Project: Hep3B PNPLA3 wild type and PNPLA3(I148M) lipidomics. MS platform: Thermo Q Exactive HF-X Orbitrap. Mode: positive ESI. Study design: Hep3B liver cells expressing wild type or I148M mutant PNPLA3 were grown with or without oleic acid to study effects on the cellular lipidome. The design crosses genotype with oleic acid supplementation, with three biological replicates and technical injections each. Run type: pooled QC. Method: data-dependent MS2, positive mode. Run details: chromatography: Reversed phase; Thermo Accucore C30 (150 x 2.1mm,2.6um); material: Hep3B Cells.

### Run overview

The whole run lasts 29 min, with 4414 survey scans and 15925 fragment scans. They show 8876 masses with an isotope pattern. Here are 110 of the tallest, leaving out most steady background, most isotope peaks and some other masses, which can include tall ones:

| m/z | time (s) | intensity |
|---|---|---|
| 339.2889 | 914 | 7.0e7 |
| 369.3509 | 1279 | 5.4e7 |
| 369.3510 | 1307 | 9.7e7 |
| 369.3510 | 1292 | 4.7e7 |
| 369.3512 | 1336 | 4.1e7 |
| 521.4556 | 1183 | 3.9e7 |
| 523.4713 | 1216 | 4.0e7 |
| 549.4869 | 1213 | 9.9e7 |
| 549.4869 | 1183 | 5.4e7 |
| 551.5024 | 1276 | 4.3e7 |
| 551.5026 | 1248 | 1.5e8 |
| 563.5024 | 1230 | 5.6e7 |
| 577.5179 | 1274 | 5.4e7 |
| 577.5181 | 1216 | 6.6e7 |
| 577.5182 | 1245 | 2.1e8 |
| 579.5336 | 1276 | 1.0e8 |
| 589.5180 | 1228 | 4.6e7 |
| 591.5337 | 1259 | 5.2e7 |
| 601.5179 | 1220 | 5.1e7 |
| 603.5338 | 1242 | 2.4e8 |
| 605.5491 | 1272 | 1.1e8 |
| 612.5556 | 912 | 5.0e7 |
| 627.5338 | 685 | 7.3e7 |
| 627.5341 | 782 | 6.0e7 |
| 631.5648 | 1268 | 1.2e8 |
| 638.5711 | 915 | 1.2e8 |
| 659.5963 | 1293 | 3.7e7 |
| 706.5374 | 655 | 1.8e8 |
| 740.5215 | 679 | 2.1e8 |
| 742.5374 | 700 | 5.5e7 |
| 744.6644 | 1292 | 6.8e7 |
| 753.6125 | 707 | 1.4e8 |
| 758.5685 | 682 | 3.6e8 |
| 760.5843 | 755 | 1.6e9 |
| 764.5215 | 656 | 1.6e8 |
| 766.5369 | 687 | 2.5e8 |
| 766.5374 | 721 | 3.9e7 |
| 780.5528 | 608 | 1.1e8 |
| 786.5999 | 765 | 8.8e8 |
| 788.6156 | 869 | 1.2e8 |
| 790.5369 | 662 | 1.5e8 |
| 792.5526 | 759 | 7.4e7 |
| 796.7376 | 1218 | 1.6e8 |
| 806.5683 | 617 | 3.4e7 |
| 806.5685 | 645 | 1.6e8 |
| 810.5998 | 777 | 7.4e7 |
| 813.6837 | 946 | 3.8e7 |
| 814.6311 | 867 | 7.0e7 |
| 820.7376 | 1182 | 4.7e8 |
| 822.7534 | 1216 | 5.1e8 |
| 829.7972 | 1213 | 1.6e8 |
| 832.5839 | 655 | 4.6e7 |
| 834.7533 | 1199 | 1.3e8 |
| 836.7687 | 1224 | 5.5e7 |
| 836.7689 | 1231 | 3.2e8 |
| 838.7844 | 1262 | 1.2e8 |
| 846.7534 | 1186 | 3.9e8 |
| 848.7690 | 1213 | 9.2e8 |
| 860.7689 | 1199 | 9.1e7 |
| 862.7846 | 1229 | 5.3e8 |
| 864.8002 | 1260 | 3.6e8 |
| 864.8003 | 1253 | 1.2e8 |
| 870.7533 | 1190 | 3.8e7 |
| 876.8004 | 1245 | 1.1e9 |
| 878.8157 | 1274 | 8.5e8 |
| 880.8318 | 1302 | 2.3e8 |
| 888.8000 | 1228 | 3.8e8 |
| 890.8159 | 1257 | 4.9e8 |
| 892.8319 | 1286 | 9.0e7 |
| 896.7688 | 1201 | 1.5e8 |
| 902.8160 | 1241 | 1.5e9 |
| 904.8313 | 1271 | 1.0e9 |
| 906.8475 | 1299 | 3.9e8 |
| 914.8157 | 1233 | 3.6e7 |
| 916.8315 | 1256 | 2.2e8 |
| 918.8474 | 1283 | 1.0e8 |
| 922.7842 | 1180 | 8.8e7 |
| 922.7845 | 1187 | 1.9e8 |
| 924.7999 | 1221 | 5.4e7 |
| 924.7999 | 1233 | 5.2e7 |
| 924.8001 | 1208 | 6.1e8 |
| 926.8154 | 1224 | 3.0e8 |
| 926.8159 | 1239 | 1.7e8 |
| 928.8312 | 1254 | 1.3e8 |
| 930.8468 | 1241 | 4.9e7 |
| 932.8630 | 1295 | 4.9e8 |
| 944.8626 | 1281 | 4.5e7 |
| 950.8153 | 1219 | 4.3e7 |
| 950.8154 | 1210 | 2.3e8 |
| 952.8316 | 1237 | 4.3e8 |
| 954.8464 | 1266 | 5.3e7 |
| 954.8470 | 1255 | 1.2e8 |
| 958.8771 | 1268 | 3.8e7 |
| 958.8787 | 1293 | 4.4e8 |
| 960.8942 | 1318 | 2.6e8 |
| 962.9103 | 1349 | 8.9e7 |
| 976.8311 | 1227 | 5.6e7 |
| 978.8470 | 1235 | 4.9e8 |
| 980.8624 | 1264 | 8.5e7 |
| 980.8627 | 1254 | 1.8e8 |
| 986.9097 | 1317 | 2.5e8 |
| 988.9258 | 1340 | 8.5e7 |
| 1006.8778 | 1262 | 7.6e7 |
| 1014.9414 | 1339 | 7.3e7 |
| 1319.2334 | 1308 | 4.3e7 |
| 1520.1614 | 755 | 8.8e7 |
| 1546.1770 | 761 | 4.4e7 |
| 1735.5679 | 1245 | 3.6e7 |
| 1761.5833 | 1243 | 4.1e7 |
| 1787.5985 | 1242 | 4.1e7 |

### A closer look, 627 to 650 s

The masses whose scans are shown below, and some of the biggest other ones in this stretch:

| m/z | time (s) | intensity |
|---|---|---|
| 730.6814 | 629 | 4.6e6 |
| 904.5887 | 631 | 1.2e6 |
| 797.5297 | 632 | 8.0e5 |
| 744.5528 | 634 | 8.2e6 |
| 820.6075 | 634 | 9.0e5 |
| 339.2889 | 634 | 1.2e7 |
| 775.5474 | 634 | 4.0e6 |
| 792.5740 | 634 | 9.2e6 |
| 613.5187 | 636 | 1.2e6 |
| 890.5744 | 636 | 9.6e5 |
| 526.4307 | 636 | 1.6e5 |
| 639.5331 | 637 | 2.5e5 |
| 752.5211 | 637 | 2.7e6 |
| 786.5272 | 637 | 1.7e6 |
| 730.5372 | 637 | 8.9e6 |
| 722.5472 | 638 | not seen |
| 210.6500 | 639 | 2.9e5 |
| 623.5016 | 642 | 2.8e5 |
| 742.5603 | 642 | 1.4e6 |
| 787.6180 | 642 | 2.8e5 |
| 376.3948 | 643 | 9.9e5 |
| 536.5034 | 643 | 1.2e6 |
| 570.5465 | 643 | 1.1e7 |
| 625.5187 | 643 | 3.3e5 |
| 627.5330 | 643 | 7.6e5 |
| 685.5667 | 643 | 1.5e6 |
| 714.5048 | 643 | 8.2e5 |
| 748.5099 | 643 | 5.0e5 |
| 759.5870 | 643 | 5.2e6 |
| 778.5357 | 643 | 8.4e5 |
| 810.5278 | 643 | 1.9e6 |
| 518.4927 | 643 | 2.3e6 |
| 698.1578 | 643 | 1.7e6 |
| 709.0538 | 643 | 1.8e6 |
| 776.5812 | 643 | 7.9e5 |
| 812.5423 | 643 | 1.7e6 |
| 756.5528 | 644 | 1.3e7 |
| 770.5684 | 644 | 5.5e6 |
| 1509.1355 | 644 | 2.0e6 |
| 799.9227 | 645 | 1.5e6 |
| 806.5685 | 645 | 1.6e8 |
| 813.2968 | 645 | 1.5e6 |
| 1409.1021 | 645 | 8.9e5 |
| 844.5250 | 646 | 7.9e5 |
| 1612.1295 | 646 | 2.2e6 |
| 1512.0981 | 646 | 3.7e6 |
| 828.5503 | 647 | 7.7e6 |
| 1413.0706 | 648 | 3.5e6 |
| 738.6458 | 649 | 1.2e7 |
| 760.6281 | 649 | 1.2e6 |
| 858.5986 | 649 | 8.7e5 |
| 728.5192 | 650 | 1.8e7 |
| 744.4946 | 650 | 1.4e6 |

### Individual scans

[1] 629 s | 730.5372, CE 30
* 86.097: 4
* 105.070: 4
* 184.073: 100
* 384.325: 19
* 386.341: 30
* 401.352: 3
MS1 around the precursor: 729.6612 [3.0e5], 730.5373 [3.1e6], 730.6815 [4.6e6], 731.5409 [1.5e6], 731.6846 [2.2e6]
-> Ion C40H77NO8P+, likely [M+H]+ of C40H76NO8P; structure open. Class: Glycerophospholipids. The spectrum may be mixed.
Assigned peaks: 86.097 C5H12N+ | 184.073 C5H15NO4P+

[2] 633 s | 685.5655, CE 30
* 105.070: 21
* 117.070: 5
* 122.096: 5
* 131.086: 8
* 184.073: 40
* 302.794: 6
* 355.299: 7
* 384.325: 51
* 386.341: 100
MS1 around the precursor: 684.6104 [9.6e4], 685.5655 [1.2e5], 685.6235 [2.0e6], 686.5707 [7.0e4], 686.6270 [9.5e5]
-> No annotation. The spectrum may be mixed.

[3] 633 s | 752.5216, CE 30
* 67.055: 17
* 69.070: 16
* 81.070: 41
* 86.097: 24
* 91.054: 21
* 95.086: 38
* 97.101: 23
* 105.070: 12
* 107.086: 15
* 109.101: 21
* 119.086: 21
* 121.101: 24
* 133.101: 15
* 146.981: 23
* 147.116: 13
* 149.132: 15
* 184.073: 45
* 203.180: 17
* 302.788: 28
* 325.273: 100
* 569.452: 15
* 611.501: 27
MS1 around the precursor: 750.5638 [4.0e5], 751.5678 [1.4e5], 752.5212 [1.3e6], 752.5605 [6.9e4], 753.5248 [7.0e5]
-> Elutes with scan 1, and together they fit one molecule, C40H76NO8P, as [M+H]+ there and [M+Na]+ here. Going by this scan only: Composition C42H75NO8P+; not identified further.
Assigned peaks: 67.055 C5H7+ | 69.070 C5H9+ | 81.070 C6H9+ | 86.097 C5H12N+ | 91.054 C7H7+ | 95.086 C7H11+ | 97.101 C7H13+ | 105.070 C8H9+ | 107.086 C8H11+ | 109.101 C8H13+ | 119.086 C9H11+ | 121.101 C9H13+ | 133.101 C10H13+ | 147.116 C11H15+ | 149.132 C11H17+ | 184.073 C5H15NO4P+ | 203.180 C15H23+

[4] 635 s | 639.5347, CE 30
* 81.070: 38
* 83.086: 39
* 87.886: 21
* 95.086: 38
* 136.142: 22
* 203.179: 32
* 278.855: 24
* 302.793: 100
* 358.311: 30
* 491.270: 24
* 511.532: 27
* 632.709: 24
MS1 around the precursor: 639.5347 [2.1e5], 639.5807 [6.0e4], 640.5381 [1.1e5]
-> Not annotated.

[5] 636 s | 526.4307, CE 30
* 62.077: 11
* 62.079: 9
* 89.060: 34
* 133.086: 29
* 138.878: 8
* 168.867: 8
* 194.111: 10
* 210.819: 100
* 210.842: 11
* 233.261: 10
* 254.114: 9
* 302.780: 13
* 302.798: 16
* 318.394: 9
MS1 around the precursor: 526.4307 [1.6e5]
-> Unknown.

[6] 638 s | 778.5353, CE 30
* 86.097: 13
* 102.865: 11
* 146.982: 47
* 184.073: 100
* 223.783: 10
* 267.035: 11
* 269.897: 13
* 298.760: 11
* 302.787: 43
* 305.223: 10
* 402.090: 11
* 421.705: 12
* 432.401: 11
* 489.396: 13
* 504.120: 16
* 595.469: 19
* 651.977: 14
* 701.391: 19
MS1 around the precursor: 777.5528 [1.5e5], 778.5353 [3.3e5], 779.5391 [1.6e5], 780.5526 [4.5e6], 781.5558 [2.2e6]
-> Composition C42H78NNaO8P+; not identified further. Another ion of the same compound would help confirm this.

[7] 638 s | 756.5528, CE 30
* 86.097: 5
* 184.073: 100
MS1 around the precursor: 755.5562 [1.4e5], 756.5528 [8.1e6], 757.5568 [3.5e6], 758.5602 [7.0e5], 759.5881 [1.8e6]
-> phosphatidylcholine; PC 34:3; C42H78NO8P; [M+H]+.
Assigned peaks: 86.097 C5H12N+ | 184.073 C5H15NO4P+

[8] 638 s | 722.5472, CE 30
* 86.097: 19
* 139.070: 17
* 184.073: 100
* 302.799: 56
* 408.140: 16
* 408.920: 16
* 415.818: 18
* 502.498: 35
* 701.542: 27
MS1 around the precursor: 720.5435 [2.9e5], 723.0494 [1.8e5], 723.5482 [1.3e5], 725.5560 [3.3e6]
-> Likely the lipid PC O-34:4 (C42H78NO7P, [M+H-H2O]+).

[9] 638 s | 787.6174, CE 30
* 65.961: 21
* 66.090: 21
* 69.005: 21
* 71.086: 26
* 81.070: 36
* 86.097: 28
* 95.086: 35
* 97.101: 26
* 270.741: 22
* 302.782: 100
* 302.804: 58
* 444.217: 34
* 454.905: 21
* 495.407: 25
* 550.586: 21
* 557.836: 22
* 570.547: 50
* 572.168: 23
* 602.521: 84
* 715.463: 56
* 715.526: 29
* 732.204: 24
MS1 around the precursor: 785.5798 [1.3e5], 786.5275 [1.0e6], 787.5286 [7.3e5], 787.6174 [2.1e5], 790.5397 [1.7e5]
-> Unassigned. The spectrum may be mixed.

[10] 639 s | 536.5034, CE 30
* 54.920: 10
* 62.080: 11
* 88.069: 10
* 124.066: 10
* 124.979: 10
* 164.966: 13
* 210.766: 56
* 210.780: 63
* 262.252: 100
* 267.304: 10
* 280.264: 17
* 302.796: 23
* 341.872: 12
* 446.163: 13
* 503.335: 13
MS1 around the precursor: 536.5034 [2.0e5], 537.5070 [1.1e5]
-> Best ion formula, uncertain: C34H66NO3+. Another ion of the same compound would help confirm this. Much of the strong signal is not assigned to this ion.

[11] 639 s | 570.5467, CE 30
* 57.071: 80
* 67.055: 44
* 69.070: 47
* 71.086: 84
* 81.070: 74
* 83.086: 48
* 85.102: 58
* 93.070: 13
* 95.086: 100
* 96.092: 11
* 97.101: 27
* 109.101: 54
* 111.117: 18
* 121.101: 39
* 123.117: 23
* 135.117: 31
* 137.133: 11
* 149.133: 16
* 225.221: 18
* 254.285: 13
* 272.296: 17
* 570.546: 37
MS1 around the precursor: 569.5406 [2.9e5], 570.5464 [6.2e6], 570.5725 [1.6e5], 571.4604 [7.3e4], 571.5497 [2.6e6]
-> Unassigned.

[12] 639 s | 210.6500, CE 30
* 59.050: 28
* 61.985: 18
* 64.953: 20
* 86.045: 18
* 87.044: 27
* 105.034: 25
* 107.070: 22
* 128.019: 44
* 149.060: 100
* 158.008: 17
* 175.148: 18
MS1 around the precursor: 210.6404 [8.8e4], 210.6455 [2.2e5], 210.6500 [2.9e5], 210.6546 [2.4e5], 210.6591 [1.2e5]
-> Not annotated. The spectrum may be mixed.

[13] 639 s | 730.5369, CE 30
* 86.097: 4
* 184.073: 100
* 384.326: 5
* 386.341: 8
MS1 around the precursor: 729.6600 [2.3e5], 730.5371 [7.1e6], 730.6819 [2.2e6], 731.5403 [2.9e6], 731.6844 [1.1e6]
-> PC 32:2, C40H76NO8P, [M+H]+; phosphatidylcholine by its class-specific fragments.
Assigned peaks: 86.097 C5H12N+ | 184.073 C5H15NO4P+

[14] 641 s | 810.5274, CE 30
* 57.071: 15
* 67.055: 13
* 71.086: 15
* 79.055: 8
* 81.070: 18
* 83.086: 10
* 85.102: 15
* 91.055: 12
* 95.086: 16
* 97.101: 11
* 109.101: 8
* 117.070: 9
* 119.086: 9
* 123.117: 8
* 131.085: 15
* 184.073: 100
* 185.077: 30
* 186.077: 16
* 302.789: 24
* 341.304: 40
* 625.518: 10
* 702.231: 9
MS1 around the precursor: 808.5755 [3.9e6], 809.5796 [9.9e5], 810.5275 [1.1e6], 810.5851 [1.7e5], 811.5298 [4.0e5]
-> Likely the lipid PS 38:5 (C44H76NO10P, [M+H]+).
Assigned peaks: 57.071 C4H9+ | 67.055 C5H7+ | 71.086 C5H11+ | 79.055 C6H7+ | 81.070 C6H9+ | 83.086 C6H11+ | 85.102 C6H13+ | 91.055 C7H7+ | 95.086 C7H11+ | 97.101 C7H13+ | 109.101 C8H13+ | 117.070 C9H9+ | 119.086 C9H11+ | 123.117 C9H15+ | 131.085 C10H11+ | 184.073 C5H15NO4P+

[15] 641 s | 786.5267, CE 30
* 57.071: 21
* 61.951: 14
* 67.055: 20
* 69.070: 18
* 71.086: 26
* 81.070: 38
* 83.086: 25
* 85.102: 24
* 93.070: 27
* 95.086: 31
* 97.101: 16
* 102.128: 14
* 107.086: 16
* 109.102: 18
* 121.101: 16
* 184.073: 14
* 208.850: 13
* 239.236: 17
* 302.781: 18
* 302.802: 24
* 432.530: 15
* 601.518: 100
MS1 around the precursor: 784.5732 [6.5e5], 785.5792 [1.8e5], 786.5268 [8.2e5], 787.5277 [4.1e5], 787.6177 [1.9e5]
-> Fragments are those of a phosphatidylserine. Mass fits PS 36:3, C42H76NO10P, as [M+H]+.
Assigned peaks: 57.071 C4H9+ | 67.055 C5H7+ | 69.070 C5H9+ | 71.086 C5H11+ | 81.070 C6H9+ | 83.086 C6H11+ | 85.102 C6H13+ | 93.070 C7H9+ | 95.086 C7H11+ | 97.101 C7H13+ | 102.128 C6H16N+ | 107.086 C8H11+ | 109.102 C8H13+ | 121.101 C9H13+

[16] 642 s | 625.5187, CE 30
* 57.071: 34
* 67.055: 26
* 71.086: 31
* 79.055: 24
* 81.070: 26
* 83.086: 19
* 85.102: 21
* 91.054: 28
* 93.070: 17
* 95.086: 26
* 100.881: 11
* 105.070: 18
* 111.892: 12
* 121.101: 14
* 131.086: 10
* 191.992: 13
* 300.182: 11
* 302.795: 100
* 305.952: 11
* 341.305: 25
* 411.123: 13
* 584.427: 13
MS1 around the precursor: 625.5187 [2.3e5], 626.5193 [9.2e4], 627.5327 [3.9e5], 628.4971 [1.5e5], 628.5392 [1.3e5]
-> Best ion formula, uncertain: C41H69O4+. This spectrum alone may not be enough to confirm it.
Assigned peaks: 57.071 C4H9+ | 67.055 C5H7+ | 71.086 C5H11+ | 79.055 C6H7+ | 81.070 C6H9+ | 83.086 C6H11+ | 85.102 C6H13+ | 91.054 C7H7+ | 93.070 C7H9+ | 95.086 C7H11+ | 105.070 C8H9+ | 121.101 C9H13+ | 131.086 C10H11+ | 341.305 C21H41O3+

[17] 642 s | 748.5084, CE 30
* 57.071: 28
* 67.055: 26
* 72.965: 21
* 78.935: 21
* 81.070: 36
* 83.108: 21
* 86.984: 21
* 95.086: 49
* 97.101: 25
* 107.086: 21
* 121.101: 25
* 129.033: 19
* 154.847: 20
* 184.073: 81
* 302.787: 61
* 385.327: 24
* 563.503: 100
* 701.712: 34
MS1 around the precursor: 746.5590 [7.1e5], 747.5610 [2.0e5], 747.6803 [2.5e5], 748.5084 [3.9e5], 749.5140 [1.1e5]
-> phosphatidylserine; PS 33:1; C39H74NO10P; [M+H]+.
Assigned peaks: 57.071 C4H9+ | 67.055 C5H7+ | 81.070 C6H9+ | 95.086 C7H11+ | 97.101 C7H13+ | 107.086 C8H11+ | 121.101 C9H13+ | 129.033 C9H5O+

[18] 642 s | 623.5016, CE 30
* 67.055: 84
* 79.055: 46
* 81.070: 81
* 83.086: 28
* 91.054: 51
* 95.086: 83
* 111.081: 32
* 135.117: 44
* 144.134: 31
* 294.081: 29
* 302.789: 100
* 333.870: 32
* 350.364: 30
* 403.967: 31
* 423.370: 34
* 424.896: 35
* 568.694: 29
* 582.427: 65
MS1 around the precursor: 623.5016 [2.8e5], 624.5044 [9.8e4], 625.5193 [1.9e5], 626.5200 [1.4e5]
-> Composition C41H67O4+; not identified further. This scan alone may not settle the call.
Assigned peaks: 67.055 C5H7+ | 79.055 C6H7+ | 81.070 C6H9+ | 83.086 C6H11+ | 91.054 C7H7+ | 95.086 C7H11+ | 111.081 C7H11O+ | 135.117 C10H15+

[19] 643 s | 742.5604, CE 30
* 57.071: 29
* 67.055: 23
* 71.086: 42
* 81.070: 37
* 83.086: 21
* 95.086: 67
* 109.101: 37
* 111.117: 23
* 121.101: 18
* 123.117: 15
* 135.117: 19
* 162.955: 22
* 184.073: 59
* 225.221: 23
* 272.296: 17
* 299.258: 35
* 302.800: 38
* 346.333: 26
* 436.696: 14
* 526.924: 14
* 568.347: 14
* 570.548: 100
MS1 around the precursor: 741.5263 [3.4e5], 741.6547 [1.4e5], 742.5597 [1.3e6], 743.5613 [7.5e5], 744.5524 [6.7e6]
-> Unknown.

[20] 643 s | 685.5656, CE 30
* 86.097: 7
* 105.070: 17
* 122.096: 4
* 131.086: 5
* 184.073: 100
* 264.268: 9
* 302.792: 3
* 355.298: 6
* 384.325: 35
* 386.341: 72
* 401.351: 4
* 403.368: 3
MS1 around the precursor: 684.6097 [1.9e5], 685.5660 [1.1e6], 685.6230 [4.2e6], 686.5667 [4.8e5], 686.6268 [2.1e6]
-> Unassigned. The spectrum may be mixed.

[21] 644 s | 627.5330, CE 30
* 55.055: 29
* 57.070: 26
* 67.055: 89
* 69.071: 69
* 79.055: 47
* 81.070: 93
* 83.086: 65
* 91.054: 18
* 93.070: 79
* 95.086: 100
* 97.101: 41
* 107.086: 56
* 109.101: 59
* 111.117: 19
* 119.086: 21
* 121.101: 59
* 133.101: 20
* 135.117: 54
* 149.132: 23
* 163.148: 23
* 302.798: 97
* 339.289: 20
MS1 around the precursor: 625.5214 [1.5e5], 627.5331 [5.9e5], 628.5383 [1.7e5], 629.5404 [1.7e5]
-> Ion C41H71O4+, likely [M+H-H2O]+ of C41H72O5; structure open. Class: Glycerolipids.
Assigned peaks: 55.055 C4H7+ | 57.070 C4H9+ | 67.055 C5H7+ | 69.071 C5H9+ | 79.055 C6H7+ | 81.070 C6H9+ | 83.086 C6H11+ | 91.054 C7H7+ | 93.070 C7H9+ | 95.086 C7H11+ | 97.101 C7H13+ | 107.086 C8H11+ | 109.101 C8H13+ | 111.117 C8H15+ | 119.086 C9H11+ | 121.101 C9H13+ | 133.101 C10H13+ | 135.117 C10H15+ | 149.132 C11H17+ | 163.148 C12H19+

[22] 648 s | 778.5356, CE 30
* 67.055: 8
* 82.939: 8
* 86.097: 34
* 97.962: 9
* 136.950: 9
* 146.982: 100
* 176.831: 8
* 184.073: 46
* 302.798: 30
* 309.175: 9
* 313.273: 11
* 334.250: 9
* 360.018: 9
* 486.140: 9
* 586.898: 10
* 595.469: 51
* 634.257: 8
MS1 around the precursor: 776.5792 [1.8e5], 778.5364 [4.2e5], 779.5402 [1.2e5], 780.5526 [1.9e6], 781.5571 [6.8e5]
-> Appears at about the same time as scan 7, and together they fit one molecule, C42H78NO8P, as [M+H]+ there and [M+Na]+ here. Likely the lipid PC 34:3 (C42H78NO8P, [M+Na]+).
Assigned peaks: 67.055 C5H7+ | 86.097 C5H12N+ | 146.982 C2H5NaO4P+

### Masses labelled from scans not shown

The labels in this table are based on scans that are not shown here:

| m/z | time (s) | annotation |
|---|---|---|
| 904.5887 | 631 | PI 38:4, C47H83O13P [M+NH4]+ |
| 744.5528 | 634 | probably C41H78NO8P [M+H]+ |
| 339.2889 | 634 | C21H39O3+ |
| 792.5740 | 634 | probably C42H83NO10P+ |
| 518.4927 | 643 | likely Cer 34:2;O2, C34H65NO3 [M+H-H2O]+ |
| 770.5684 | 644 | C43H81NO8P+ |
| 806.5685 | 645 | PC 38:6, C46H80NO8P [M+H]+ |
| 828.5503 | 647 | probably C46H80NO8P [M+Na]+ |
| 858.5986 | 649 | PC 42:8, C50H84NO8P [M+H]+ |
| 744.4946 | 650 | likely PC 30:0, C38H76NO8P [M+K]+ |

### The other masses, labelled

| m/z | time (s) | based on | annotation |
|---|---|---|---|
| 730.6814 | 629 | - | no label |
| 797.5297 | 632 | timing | probably [M+Na]+ of the molecule that gives 792.5740 (C42H79O10P) |
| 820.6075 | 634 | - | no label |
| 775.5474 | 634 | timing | probably [M+H]+ of the molecule that gives 792.5740 (C42H79O10P) |
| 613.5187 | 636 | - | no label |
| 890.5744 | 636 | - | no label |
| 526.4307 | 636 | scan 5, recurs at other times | no label (perhaps background, or a peak's tail) |
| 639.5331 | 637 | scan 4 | no label |
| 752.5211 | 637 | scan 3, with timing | C42H75NO8P+, though it may just be [M+Na]+ of the molecule that gives 730.5372 (PC 32:2) |
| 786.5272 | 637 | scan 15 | PS 36:3, C42H76NO10P [M+H]+ |
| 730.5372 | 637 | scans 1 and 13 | PC 32:2, C40H76NO8P [M+H]+ |
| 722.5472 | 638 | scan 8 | likely PC O-34:4, C42H78NO7P [M+H-H2O]+ (not in the survey scan, so doubtful) |
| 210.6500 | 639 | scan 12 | no label |
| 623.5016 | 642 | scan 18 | probably C41H67O4+ |
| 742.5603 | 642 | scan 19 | no label |
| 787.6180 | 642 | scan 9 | no label |
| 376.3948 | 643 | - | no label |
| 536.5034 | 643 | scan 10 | tentatively C34H66NO3+ (the spectrum may be mixed) |
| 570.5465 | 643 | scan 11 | no label |
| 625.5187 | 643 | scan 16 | tentatively C41H69O4+ |
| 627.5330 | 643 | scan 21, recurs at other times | probably C41H72O5 [M+H-H2O]+ (perhaps background, or a peak's tail) |
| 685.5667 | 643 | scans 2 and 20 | no label |
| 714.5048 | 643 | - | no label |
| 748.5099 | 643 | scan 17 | PS 33:1, C39H74NO10P [M+H]+ |
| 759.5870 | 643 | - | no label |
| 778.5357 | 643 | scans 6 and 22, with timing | probably [M+Na]+ of the molecule that gives 756.5528 (PC 34:3) |
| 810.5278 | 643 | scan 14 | likely PS 38:5, C44H76NO10P [M+H]+ |
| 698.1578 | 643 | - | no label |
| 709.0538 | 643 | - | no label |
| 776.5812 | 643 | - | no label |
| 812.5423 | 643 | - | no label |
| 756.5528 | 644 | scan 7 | PC 34:3, C42H78NO8P [M+H]+ |
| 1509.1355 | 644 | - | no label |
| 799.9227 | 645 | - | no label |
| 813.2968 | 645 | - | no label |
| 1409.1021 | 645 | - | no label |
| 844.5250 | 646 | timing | probably [M+K]+ of the molecule that gives 806.5685 (PC 38:6) |
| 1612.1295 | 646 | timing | probably [2M+H]+ of the molecule that gives 806.5685 (PC 38:6) |
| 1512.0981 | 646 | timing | probably [2M+H]+ of the molecule that gives 756.5528 (PC 34:3) |
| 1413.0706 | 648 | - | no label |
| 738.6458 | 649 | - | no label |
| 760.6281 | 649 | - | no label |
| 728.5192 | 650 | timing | probably [M+Na]+ of the molecule that gives 744.4946 (likely PC 30:0) |

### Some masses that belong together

- At 634 s, 3 masses probably come from one molecule, C42H79O10P: 792.5740 [M+NH4]+, 775.5474 [M+H]+ and 797.5297 [M+Na]+.
- At 644 s, 3 masses probably come from one molecule, PC 34:3 (C42H78NO8P): 756.5528 [M+H]+, 778.5357 [M+Na]+ and 1512.0981 [2M+H]+.
- At 645 s, 3 masses probably come from one molecule, PC 38:6 (C46H80NO8P): 806.5685 [M+H]+, 844.5250 [M+K]+ and 1612.1295 [2M+H]+.
- At 650 s, 2 masses probably come from one molecule, likely PC 30:0 (C38H76NO8P): 744.4946 [M+K]+ and 728.5192 [M+Na]+.